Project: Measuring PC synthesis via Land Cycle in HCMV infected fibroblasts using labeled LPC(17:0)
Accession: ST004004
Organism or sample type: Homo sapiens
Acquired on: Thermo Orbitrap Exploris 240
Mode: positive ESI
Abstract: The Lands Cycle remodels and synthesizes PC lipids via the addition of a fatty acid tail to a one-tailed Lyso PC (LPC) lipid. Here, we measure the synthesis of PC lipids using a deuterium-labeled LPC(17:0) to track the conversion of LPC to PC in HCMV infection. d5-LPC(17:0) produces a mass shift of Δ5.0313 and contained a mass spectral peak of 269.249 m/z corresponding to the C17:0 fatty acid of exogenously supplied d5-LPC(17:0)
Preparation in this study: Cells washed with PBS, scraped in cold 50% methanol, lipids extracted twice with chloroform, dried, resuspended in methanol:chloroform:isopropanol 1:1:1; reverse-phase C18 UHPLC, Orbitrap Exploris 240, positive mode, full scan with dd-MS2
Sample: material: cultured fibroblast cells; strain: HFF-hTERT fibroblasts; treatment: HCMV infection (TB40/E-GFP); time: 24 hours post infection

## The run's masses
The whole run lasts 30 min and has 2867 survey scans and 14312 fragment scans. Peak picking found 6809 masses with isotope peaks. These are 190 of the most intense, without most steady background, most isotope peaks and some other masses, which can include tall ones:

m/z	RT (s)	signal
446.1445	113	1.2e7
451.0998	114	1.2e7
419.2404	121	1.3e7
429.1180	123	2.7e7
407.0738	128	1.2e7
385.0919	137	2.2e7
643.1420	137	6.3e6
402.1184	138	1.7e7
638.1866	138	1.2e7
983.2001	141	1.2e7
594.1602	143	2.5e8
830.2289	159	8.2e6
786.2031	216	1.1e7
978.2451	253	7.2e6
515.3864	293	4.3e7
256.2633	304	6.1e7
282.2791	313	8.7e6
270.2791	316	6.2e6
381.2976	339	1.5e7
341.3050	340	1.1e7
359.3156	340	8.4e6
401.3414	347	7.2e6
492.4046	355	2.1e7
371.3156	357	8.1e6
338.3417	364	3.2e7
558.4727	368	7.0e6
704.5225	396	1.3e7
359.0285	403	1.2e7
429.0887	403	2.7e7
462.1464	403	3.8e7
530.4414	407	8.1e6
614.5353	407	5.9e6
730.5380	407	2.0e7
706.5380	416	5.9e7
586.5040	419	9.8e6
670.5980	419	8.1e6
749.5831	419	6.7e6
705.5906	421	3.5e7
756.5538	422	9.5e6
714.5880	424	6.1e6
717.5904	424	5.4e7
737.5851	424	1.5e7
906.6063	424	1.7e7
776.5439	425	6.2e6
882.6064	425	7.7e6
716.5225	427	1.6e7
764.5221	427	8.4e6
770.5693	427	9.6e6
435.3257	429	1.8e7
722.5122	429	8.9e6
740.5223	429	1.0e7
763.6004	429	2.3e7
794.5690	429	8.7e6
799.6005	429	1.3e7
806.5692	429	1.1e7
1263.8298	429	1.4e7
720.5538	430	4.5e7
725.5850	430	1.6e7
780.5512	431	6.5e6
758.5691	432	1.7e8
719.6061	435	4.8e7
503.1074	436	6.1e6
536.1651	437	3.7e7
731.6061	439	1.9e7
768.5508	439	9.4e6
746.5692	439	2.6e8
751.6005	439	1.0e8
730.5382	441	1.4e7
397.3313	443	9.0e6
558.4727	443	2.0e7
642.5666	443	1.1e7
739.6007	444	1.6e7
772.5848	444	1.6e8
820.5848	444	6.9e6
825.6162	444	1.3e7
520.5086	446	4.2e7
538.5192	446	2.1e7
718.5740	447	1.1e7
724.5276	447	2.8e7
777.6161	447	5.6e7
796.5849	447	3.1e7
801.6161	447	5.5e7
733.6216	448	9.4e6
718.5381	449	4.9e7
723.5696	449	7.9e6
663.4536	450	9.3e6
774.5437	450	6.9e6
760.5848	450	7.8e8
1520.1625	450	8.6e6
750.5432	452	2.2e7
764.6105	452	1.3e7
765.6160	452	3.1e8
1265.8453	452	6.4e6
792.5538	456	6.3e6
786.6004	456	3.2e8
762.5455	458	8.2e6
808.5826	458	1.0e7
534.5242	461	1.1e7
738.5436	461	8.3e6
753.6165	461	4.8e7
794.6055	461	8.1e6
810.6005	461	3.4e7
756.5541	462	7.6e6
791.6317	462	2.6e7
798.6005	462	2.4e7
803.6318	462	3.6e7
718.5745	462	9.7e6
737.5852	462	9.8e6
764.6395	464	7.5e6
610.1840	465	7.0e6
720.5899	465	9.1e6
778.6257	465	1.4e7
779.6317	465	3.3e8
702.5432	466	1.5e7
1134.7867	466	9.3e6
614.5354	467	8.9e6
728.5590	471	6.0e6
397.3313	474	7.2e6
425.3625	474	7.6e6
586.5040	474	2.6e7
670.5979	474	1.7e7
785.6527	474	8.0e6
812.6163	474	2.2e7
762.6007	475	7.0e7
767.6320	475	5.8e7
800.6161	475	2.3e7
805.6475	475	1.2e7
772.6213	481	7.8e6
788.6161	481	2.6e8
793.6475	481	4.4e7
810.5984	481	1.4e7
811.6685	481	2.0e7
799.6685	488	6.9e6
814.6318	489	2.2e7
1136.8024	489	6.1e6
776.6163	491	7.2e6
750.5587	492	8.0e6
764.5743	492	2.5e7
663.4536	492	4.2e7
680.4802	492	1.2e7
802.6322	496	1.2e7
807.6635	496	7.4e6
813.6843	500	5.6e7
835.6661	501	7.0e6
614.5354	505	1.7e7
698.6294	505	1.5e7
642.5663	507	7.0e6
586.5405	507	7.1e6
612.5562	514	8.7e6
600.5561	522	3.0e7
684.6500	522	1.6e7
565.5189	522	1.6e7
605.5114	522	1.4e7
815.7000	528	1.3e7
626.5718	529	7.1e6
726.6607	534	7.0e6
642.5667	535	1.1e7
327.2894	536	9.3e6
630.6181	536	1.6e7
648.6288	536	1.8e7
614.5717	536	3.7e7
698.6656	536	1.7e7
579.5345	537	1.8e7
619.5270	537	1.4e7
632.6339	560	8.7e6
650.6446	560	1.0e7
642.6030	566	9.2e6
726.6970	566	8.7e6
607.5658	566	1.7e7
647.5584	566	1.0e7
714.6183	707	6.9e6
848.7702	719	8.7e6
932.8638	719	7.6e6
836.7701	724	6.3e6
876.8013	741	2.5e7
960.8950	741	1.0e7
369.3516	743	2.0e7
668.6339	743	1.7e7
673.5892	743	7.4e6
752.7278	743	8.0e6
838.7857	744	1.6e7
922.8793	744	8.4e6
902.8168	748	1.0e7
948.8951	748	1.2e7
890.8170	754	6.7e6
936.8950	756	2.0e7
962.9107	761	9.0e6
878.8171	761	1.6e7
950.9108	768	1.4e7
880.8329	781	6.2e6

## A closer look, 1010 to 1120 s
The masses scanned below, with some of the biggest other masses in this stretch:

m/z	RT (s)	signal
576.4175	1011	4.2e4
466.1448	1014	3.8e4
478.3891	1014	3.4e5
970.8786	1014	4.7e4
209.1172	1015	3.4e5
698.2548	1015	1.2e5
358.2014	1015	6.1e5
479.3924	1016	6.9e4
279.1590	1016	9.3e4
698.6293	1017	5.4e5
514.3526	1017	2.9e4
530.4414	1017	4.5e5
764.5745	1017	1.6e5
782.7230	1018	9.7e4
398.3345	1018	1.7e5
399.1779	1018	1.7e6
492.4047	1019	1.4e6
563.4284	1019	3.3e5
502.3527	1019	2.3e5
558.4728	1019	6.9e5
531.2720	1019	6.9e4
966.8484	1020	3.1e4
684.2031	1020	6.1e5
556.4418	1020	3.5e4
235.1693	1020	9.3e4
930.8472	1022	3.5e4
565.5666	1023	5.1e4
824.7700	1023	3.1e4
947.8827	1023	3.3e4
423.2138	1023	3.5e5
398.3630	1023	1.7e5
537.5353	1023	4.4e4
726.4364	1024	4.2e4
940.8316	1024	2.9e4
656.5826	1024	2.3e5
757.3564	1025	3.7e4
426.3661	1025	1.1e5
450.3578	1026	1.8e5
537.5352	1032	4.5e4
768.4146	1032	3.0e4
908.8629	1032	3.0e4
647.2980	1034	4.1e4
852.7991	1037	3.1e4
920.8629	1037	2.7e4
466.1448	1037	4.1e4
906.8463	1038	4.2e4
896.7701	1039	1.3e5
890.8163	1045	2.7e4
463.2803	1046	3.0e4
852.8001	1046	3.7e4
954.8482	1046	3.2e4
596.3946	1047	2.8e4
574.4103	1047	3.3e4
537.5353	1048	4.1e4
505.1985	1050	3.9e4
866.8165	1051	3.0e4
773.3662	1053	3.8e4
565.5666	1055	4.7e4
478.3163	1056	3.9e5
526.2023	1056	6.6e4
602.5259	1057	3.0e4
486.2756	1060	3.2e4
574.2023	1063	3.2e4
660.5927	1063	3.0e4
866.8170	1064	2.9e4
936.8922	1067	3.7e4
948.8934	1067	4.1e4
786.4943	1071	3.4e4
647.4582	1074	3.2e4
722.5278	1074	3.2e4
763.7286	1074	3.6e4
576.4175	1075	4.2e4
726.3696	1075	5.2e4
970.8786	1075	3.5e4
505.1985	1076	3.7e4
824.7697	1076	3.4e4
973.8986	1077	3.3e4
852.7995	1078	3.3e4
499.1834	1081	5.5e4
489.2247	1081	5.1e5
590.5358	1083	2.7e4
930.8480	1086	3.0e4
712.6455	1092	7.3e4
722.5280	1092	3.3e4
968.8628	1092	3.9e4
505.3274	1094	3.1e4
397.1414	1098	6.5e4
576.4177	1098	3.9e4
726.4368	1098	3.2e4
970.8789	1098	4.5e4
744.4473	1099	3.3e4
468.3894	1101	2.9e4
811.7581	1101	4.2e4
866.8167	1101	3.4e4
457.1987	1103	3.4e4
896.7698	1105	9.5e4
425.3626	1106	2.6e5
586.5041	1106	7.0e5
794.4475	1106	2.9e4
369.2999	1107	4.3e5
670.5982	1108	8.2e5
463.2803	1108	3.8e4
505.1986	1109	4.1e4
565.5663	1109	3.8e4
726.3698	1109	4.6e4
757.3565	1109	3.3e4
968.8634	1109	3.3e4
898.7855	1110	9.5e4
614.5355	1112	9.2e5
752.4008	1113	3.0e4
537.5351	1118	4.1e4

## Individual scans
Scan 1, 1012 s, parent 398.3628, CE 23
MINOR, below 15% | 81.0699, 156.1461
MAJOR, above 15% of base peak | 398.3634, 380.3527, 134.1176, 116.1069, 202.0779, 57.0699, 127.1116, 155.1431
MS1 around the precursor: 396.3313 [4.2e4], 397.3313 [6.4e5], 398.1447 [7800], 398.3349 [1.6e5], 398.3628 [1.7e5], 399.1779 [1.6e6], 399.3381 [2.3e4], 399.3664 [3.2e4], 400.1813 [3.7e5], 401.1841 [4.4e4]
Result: Losses from the precursor: H2O to 380.3527. Peaks explained: 380.3527 C24H46NO2+, 155.1431 C10H19O+, 134.1176 C6H16NO2+, 127.1116 C8H15O+, 116.1069 C6H14NO+, 57.0699 C4H9+. Tentatively the lipid FA 18:1 amide of diisopropanolamine (C24H47NO3, [M+H]+).

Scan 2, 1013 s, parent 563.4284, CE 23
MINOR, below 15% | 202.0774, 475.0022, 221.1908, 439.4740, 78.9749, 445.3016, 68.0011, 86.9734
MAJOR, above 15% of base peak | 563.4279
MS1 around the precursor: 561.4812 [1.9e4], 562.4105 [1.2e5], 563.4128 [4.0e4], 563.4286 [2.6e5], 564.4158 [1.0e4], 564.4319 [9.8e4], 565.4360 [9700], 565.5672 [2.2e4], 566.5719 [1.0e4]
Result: Ion formula C32H60NaO6+; adduct and structure open. This ion alone may not settle the call.

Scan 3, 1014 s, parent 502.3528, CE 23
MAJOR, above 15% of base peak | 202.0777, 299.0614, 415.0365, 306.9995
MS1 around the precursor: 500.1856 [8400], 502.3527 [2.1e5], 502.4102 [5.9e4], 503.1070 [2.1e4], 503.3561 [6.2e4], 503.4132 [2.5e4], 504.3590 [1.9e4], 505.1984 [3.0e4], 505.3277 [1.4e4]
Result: Reads as siloxane background ion. This scan alone may not settle the call.

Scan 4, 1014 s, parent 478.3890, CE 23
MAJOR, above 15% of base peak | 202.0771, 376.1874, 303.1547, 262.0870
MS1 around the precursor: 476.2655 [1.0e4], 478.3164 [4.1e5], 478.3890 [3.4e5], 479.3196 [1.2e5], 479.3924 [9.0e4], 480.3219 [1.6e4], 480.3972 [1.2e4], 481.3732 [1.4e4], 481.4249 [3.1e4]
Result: Ion formula probably C29H52NO4+. The spectrum may be mixed.

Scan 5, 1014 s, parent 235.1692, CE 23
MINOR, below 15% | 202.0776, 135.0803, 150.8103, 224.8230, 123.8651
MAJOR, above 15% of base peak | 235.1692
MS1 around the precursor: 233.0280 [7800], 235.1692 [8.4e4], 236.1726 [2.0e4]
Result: Ion formula probably C15H23O2+. This scan alone may not settle the call.

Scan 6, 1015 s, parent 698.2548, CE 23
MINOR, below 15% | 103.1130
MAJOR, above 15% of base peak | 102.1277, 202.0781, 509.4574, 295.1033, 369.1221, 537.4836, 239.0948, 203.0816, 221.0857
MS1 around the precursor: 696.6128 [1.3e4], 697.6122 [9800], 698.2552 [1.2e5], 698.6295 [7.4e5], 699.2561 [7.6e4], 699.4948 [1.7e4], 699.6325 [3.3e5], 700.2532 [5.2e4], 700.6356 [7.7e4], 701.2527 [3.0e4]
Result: Unassigned. The spectrum may be mixed.

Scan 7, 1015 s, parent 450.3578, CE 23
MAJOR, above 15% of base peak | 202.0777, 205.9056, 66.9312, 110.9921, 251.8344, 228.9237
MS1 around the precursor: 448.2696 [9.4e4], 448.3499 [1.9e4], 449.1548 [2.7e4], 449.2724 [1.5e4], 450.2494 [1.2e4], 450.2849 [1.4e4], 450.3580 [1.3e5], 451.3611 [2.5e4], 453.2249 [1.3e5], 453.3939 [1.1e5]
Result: Ion formula probably C27H48NO4+. Some main peaks are unassigned, so the spectrum may be mixed.

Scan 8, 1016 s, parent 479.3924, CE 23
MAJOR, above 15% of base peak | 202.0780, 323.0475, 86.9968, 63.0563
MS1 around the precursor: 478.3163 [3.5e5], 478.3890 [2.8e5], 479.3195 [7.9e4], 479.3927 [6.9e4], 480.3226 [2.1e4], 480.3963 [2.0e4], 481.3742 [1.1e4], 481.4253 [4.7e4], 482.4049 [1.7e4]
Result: Ion formula probably C29H52NO4+. The selected precursor is its M+1 isotope peak. The spectrum may be mixed.

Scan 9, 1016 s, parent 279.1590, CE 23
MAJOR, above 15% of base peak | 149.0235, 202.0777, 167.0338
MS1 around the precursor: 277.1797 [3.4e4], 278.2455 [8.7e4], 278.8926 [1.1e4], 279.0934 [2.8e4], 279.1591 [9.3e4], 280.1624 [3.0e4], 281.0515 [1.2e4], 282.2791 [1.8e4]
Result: Likely formula C16H22O4 ([M+H]+, ion C16H23O4+). Class: Benzene and substituted derivatives.
Structure candidates for C16H22O4 [M+H]+, most likely first: Diisobutyl phthalate, CC(C)COC(=O)c1ccccc1C(=O)OCC(C)C, p=0.36; Octyl hydrogen phthalate, CCCCCCCCOC(=O)c1ccccc1C(=O)O, p=0.04; MEHP, CCCCC(CC)COC(=O)c1ccccc1C(=O)O, p=0.04; not listed, p=0.56

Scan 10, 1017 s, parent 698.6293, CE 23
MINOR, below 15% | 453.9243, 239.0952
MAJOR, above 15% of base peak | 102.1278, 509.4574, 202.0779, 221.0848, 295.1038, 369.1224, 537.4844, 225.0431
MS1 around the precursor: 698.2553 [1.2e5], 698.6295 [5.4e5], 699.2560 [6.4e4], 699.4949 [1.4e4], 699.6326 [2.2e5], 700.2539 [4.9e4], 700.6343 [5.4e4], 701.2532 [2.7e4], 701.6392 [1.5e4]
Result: Ion formula C42H84NO6+; adduct and structure open. This scan alone may not settle the call.

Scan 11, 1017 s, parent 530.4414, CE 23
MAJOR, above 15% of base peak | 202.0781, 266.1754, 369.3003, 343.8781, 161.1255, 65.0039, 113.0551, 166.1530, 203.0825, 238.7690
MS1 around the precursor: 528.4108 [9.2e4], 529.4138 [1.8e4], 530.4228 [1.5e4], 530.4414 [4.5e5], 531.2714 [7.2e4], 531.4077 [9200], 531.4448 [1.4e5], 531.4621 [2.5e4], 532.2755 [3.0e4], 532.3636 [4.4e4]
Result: Ion formula probably C30H60NO6+. This scan alone may not settle the call.

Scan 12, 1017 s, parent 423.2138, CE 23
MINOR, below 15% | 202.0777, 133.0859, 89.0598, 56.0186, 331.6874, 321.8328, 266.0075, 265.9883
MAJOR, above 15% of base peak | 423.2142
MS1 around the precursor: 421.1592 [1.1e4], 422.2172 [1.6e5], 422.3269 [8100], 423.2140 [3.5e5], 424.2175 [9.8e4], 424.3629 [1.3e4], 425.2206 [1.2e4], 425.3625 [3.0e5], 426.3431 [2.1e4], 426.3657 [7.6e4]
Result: Formula candidates: C24H32NaO5+ 0.29.

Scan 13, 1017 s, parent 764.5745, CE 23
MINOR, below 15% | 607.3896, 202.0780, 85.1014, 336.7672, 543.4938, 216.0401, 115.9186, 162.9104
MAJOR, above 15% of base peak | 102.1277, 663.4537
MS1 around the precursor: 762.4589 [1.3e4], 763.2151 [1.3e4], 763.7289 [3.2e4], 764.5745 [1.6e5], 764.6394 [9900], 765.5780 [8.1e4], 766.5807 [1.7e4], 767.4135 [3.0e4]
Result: No confident match or formula.

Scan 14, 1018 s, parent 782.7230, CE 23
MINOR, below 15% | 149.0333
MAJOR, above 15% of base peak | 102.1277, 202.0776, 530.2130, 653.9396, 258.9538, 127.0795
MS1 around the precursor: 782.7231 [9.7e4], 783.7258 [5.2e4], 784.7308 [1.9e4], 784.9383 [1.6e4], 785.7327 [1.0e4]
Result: Ion formula probably C48H96NO6+.

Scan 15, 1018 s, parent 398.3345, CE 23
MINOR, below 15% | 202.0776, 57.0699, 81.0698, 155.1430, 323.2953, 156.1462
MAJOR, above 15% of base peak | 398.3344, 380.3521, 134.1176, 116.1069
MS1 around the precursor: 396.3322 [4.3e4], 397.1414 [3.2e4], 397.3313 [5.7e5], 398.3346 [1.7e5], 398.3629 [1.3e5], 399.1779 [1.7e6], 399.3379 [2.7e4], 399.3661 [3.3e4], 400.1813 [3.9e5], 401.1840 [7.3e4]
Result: Ion formula C24H45O4+; adduct and structure open. The selected precursor is its M+1 isotope peak.

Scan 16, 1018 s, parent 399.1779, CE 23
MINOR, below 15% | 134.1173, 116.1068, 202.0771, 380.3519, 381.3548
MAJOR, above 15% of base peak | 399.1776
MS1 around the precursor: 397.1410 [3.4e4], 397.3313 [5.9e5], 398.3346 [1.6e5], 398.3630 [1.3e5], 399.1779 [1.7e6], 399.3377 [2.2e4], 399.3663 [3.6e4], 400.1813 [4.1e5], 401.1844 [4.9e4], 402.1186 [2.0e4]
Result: Ion formula probably C21H28NaO6+. This ion alone may not settle the call.

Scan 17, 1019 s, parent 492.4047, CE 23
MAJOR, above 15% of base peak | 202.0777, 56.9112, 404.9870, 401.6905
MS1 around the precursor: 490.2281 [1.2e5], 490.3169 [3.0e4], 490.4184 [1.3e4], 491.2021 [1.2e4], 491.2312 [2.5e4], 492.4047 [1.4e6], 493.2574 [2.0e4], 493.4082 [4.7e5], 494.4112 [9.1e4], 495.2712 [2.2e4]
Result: Ion formula probably C30H54NO4+. This scan alone may not settle the call.

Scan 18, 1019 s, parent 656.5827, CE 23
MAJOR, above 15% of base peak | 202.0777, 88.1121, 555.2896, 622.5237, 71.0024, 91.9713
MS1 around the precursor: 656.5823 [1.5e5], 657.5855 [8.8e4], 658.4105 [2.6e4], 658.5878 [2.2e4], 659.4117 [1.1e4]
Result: Ion formula probably C39H78NO6+. This scan alone may not settle the call.

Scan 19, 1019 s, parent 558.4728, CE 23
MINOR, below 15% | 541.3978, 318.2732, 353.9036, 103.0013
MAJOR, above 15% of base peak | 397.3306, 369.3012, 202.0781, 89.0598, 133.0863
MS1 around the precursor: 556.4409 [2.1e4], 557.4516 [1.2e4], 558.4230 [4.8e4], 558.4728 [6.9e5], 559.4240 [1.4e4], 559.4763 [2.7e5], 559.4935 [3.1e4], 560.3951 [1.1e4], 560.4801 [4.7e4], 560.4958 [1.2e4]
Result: Ion formula probably C32H64NO6+.

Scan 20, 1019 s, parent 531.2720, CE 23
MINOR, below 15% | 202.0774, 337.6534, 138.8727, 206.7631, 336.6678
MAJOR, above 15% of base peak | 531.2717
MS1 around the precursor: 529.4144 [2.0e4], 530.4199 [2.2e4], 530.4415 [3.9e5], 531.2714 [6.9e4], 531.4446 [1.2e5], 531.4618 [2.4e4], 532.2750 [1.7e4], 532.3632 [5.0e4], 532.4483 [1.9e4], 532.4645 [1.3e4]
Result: Formula candidates: C26H44O9P+ 0.12. The spectrum may be mixed.

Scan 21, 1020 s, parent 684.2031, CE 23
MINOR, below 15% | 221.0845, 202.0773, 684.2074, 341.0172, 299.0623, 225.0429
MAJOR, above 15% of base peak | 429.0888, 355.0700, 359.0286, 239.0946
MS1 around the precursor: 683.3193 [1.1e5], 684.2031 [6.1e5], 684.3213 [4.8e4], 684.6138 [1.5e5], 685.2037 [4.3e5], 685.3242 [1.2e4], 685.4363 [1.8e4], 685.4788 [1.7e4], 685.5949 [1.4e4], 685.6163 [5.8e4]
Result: Reads as siloxane background ion.

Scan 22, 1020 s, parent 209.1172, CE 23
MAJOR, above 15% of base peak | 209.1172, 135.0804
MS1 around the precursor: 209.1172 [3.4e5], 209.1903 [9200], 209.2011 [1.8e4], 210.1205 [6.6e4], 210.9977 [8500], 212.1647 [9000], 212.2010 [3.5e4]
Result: Likely formula C12H16O3 ([M+H]+, ion C12H17O3+).

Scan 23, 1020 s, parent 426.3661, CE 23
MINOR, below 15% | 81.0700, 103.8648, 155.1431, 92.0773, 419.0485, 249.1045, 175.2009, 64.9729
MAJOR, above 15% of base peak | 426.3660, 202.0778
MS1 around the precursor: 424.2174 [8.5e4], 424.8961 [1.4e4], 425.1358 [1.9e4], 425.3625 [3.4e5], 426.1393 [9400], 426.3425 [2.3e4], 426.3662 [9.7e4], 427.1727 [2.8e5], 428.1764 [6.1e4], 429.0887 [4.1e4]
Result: Ion formula C26H49O4+; adduct and structure open. The selected precursor is its M+1 isotope peak.

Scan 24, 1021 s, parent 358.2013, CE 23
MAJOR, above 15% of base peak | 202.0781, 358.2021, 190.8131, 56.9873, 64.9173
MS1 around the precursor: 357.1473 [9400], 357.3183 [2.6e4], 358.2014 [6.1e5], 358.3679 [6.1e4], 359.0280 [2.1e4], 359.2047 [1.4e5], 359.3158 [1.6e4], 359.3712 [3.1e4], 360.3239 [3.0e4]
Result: Ion formula probably C21H28NO4+. This scan alone may not settle the call.

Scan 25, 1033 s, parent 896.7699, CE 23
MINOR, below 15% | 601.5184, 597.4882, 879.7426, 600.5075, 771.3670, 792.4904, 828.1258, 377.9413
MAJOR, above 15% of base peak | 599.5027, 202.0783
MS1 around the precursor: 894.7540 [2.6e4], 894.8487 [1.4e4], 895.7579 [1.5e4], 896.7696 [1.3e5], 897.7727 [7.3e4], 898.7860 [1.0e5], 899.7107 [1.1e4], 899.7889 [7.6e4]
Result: Losses from the precursor: NH3 to 879.7426. Ion formula probably C55H103NNaO6+. This ion alone may not settle the call.

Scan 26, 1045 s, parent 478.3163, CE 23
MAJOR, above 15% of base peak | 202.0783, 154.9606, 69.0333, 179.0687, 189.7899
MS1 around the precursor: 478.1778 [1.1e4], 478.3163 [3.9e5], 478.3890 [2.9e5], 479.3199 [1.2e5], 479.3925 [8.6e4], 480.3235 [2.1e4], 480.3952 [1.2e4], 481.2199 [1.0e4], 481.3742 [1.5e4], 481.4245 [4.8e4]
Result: Ion formula probably C27H44NO6+.

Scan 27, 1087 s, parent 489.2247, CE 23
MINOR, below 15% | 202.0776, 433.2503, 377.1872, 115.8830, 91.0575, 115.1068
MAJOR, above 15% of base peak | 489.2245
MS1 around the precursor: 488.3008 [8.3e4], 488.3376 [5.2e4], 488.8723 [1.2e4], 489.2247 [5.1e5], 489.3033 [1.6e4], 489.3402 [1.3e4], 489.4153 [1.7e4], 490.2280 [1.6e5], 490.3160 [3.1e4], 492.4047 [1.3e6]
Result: Unassigned.

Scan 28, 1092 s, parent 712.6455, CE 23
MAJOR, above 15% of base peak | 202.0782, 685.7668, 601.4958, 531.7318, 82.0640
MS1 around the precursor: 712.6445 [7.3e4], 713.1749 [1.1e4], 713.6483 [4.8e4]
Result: Ion formula C43H86NO6+; adduct and structure open. This scan alone may not settle the call.

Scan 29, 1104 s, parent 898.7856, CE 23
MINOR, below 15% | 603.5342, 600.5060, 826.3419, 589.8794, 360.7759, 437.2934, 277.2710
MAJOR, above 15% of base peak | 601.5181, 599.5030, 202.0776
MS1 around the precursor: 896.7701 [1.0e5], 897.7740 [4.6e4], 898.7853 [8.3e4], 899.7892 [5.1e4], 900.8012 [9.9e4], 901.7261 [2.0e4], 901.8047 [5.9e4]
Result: Likely formula C57H100O6 ([M+NH4]+, ion C57H104NO6+). Class: Glycerolipids.

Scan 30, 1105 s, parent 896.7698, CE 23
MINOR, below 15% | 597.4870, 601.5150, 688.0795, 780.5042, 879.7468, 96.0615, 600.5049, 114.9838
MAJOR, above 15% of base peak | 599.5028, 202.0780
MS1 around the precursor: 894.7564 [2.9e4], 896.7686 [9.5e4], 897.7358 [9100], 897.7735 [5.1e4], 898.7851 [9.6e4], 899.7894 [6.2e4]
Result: Fragment formulas: 599.5028 C39H67O4+, 597.4870 C39H65O4+. Level 3: TG 54:6 | C57H98O6 | [M+NH4]+. Only the total of carbons and double bonds is known.

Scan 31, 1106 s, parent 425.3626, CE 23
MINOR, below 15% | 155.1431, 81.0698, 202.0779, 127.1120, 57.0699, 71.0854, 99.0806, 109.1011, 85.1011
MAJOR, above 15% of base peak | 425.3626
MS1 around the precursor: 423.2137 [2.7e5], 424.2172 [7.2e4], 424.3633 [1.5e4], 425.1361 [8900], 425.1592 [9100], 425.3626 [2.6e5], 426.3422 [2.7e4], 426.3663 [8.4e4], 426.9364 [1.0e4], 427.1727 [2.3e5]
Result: Fragments: 155.1431 C10H19O+, 81.0698 C6H9+. Ion formula C26H49O4+; adduct and structure open. Possibly formed in the source.

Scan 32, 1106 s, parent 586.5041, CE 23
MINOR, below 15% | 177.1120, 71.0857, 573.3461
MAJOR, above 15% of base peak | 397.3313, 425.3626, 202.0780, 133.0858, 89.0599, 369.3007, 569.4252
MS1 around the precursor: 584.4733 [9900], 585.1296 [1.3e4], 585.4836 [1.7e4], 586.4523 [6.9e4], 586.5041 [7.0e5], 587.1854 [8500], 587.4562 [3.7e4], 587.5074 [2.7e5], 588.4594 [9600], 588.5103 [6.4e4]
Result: Ion formula probably C34H68NO6+.

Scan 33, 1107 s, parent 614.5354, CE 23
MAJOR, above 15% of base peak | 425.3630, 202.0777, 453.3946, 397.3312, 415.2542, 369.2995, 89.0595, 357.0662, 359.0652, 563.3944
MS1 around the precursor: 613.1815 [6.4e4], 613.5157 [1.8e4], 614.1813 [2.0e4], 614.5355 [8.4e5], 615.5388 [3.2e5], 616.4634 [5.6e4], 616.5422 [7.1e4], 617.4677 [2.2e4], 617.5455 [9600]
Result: Assigned ions: 453.3946 C28H53O4+, 425.3630 C26H49O4+, 397.3312 C24H45O4+, 369.2995 C22H41O4+. Likely formula C36H68O6 ([M+NH4]+, ion C36H72NO6+). Class: Glycerolipids.

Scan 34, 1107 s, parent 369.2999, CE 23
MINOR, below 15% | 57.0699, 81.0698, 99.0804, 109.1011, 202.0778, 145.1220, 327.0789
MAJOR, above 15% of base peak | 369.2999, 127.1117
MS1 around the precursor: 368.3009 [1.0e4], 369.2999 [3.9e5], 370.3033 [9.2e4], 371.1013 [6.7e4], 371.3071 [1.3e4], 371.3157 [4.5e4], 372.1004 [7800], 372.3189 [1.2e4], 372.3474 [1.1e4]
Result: Ion formula C22H41O4+; adduct and structure open. Class: Fatty Acyls. Possibly formed in the source.

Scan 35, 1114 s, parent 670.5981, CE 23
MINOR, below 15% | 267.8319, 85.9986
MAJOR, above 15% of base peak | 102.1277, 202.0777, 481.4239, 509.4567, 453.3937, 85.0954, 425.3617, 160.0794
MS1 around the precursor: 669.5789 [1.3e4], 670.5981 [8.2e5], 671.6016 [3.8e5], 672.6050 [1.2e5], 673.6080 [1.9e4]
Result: Assigned product ions: 509.4567 C32H61O4+, 481.4239 C30H57O4+, 453.3937 C28H53O4+. Ion formula C40H80NO6+; adduct and structure open. Class: Glycerolipids.

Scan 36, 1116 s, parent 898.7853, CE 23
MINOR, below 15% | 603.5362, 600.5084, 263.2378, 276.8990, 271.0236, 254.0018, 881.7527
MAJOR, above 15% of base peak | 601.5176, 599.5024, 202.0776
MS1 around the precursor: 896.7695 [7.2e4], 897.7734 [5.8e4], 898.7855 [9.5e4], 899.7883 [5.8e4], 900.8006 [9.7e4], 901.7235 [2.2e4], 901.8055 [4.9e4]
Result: Level 3: TG 54:5 | C57H100O6 | [M+NH4]+.

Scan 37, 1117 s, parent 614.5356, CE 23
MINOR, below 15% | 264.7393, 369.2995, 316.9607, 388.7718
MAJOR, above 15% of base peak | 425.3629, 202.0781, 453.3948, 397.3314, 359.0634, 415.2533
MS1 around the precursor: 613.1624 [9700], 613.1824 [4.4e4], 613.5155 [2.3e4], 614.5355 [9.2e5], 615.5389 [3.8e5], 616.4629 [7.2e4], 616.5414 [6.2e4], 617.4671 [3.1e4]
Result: Likely formula C36H68O6 ([M+NH4]+, ion C36H72NO6+). Class: Glycerolipids.

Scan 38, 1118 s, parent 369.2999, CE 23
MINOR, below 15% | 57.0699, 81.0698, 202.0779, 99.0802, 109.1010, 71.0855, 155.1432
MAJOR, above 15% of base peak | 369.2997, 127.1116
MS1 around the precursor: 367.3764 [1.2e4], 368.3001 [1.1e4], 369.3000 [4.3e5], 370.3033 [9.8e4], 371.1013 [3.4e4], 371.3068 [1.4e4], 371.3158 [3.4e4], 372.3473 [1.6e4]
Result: Ion formula C22H41O4+; adduct and structure open. Class: Fatty Acyls. Possibly formed in the source.

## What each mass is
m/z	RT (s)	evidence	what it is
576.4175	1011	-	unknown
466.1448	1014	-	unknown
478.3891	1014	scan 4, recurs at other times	tentatively C29H52NO4+ (the spectrum may be mixed) (perhaps background, or a peak's tail)
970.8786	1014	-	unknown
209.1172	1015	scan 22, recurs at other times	probably C12H16O3 [M+H]+ (perhaps background, or a peak's tail)
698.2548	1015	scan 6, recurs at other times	unknown (perhaps background, or a peak's tail)
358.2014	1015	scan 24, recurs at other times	tentatively C21H28NO4+ (perhaps background, or a peak's tail)
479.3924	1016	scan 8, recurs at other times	perhaps an isotope peak of C29H52NO4+ (perhaps background, or a peak's tail)
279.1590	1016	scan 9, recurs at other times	probably C16H22O4 [M+H]+ (perhaps background, or a peak's tail)
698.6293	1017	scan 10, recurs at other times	probably C42H84NO6+ (perhaps background, or a peak's tail)
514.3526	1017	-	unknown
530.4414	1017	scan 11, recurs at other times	tentatively C30H60NO6+ (perhaps background, or a peak's tail)
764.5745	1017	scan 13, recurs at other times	unknown (perhaps background, or a peak's tail)
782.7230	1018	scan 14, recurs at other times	tentatively C48H96NO6+ (perhaps background, or a peak's tail)
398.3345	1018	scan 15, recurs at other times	perhaps an isotope peak of C24H45O4+ (perhaps background, or a peak's tail)
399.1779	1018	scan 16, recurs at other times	tentatively C21H28NaO6+ (perhaps background, or a peak's tail)
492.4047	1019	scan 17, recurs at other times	tentatively C30H54NO4+ (perhaps background, or a peak's tail)
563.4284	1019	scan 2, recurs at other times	probably C32H60NaO6+ (perhaps background, or a peak's tail)
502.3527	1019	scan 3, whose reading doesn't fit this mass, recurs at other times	unknown (perhaps background, or a peak's tail)
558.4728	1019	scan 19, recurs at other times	tentatively C32H64NO6+ (perhaps background, or a peak's tail)
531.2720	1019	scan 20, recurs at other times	unknown (perhaps background, or a peak's tail)
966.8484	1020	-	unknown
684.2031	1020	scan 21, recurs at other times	probably a siloxane background ion (perhaps background, or a peak's tail)
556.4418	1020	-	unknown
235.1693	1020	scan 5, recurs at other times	tentatively C15H23O2+ (perhaps background, or a peak's tail)
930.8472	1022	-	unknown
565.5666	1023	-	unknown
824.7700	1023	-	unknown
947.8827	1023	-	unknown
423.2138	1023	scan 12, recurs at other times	unknown (perhaps background, or a peak's tail)
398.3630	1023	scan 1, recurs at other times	tentatively FA 18:1 amide of diisopropanolamine, C24H47NO3 [M+H]+, usually a lab contaminant (perhaps background, or a peak's tail)
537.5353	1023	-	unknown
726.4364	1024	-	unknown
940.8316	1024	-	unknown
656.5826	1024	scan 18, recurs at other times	tentatively C39H78NO6+ (perhaps background, or a peak's tail)
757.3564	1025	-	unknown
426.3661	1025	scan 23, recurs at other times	perhaps an isotope peak of C26H49O4+ (perhaps background, or a peak's tail)
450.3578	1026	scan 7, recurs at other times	tentatively C27H48NO4+ (the spectrum may be mixed) (perhaps background, or a peak's tail)
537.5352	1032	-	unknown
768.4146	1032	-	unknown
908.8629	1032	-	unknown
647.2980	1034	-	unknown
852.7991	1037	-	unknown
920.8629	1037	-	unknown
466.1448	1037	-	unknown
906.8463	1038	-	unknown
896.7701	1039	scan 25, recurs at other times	tentatively C55H103NNaO6+ (perhaps background, or a peak's tail)
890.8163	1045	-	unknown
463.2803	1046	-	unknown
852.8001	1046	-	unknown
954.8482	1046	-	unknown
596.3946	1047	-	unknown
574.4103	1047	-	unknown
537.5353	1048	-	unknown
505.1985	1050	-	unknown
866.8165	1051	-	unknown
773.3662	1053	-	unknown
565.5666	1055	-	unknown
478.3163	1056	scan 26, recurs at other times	tentatively C27H44NO6+ (perhaps background, or a peak's tail)
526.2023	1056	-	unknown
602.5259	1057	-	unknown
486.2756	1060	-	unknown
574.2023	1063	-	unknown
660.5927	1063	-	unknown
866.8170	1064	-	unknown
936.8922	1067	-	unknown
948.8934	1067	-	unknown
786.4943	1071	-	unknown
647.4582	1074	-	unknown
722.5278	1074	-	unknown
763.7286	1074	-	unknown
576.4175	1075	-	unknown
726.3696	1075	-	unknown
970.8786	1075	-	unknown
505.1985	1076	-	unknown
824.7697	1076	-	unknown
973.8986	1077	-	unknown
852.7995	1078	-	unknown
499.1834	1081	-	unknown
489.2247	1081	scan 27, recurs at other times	unknown (perhaps background, or a peak's tail)
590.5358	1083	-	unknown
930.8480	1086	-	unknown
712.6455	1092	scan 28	probably C43H86NO6+
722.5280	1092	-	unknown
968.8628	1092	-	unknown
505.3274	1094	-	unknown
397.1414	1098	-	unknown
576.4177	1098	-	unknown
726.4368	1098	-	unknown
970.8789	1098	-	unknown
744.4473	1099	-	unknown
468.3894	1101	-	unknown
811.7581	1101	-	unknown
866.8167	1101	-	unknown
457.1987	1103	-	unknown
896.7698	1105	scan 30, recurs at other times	TG 54:6, C57H98O6 [M+NH4]+ (perhaps background, or a peak's tail)
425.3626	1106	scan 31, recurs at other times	C26H49O4+ (perhaps background, or a peak's tail)
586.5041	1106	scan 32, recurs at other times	tentatively C34H68NO6+ (perhaps background, or a peak's tail)
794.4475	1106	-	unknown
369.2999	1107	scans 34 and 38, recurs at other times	C22H41O4+ (perhaps background, or a peak's tail)
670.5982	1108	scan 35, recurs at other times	C40H80NO6+ (perhaps background, or a peak's tail)
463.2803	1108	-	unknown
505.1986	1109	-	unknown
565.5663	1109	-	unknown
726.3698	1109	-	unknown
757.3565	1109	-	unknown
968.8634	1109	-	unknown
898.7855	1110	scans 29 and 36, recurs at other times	TG 54:5, C57H100O6 [M+NH4]+ (perhaps background, or a peak's tail)
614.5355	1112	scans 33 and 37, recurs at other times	probably C36H68O6 [M+NH4]+ (perhaps background, or a peak's tail)
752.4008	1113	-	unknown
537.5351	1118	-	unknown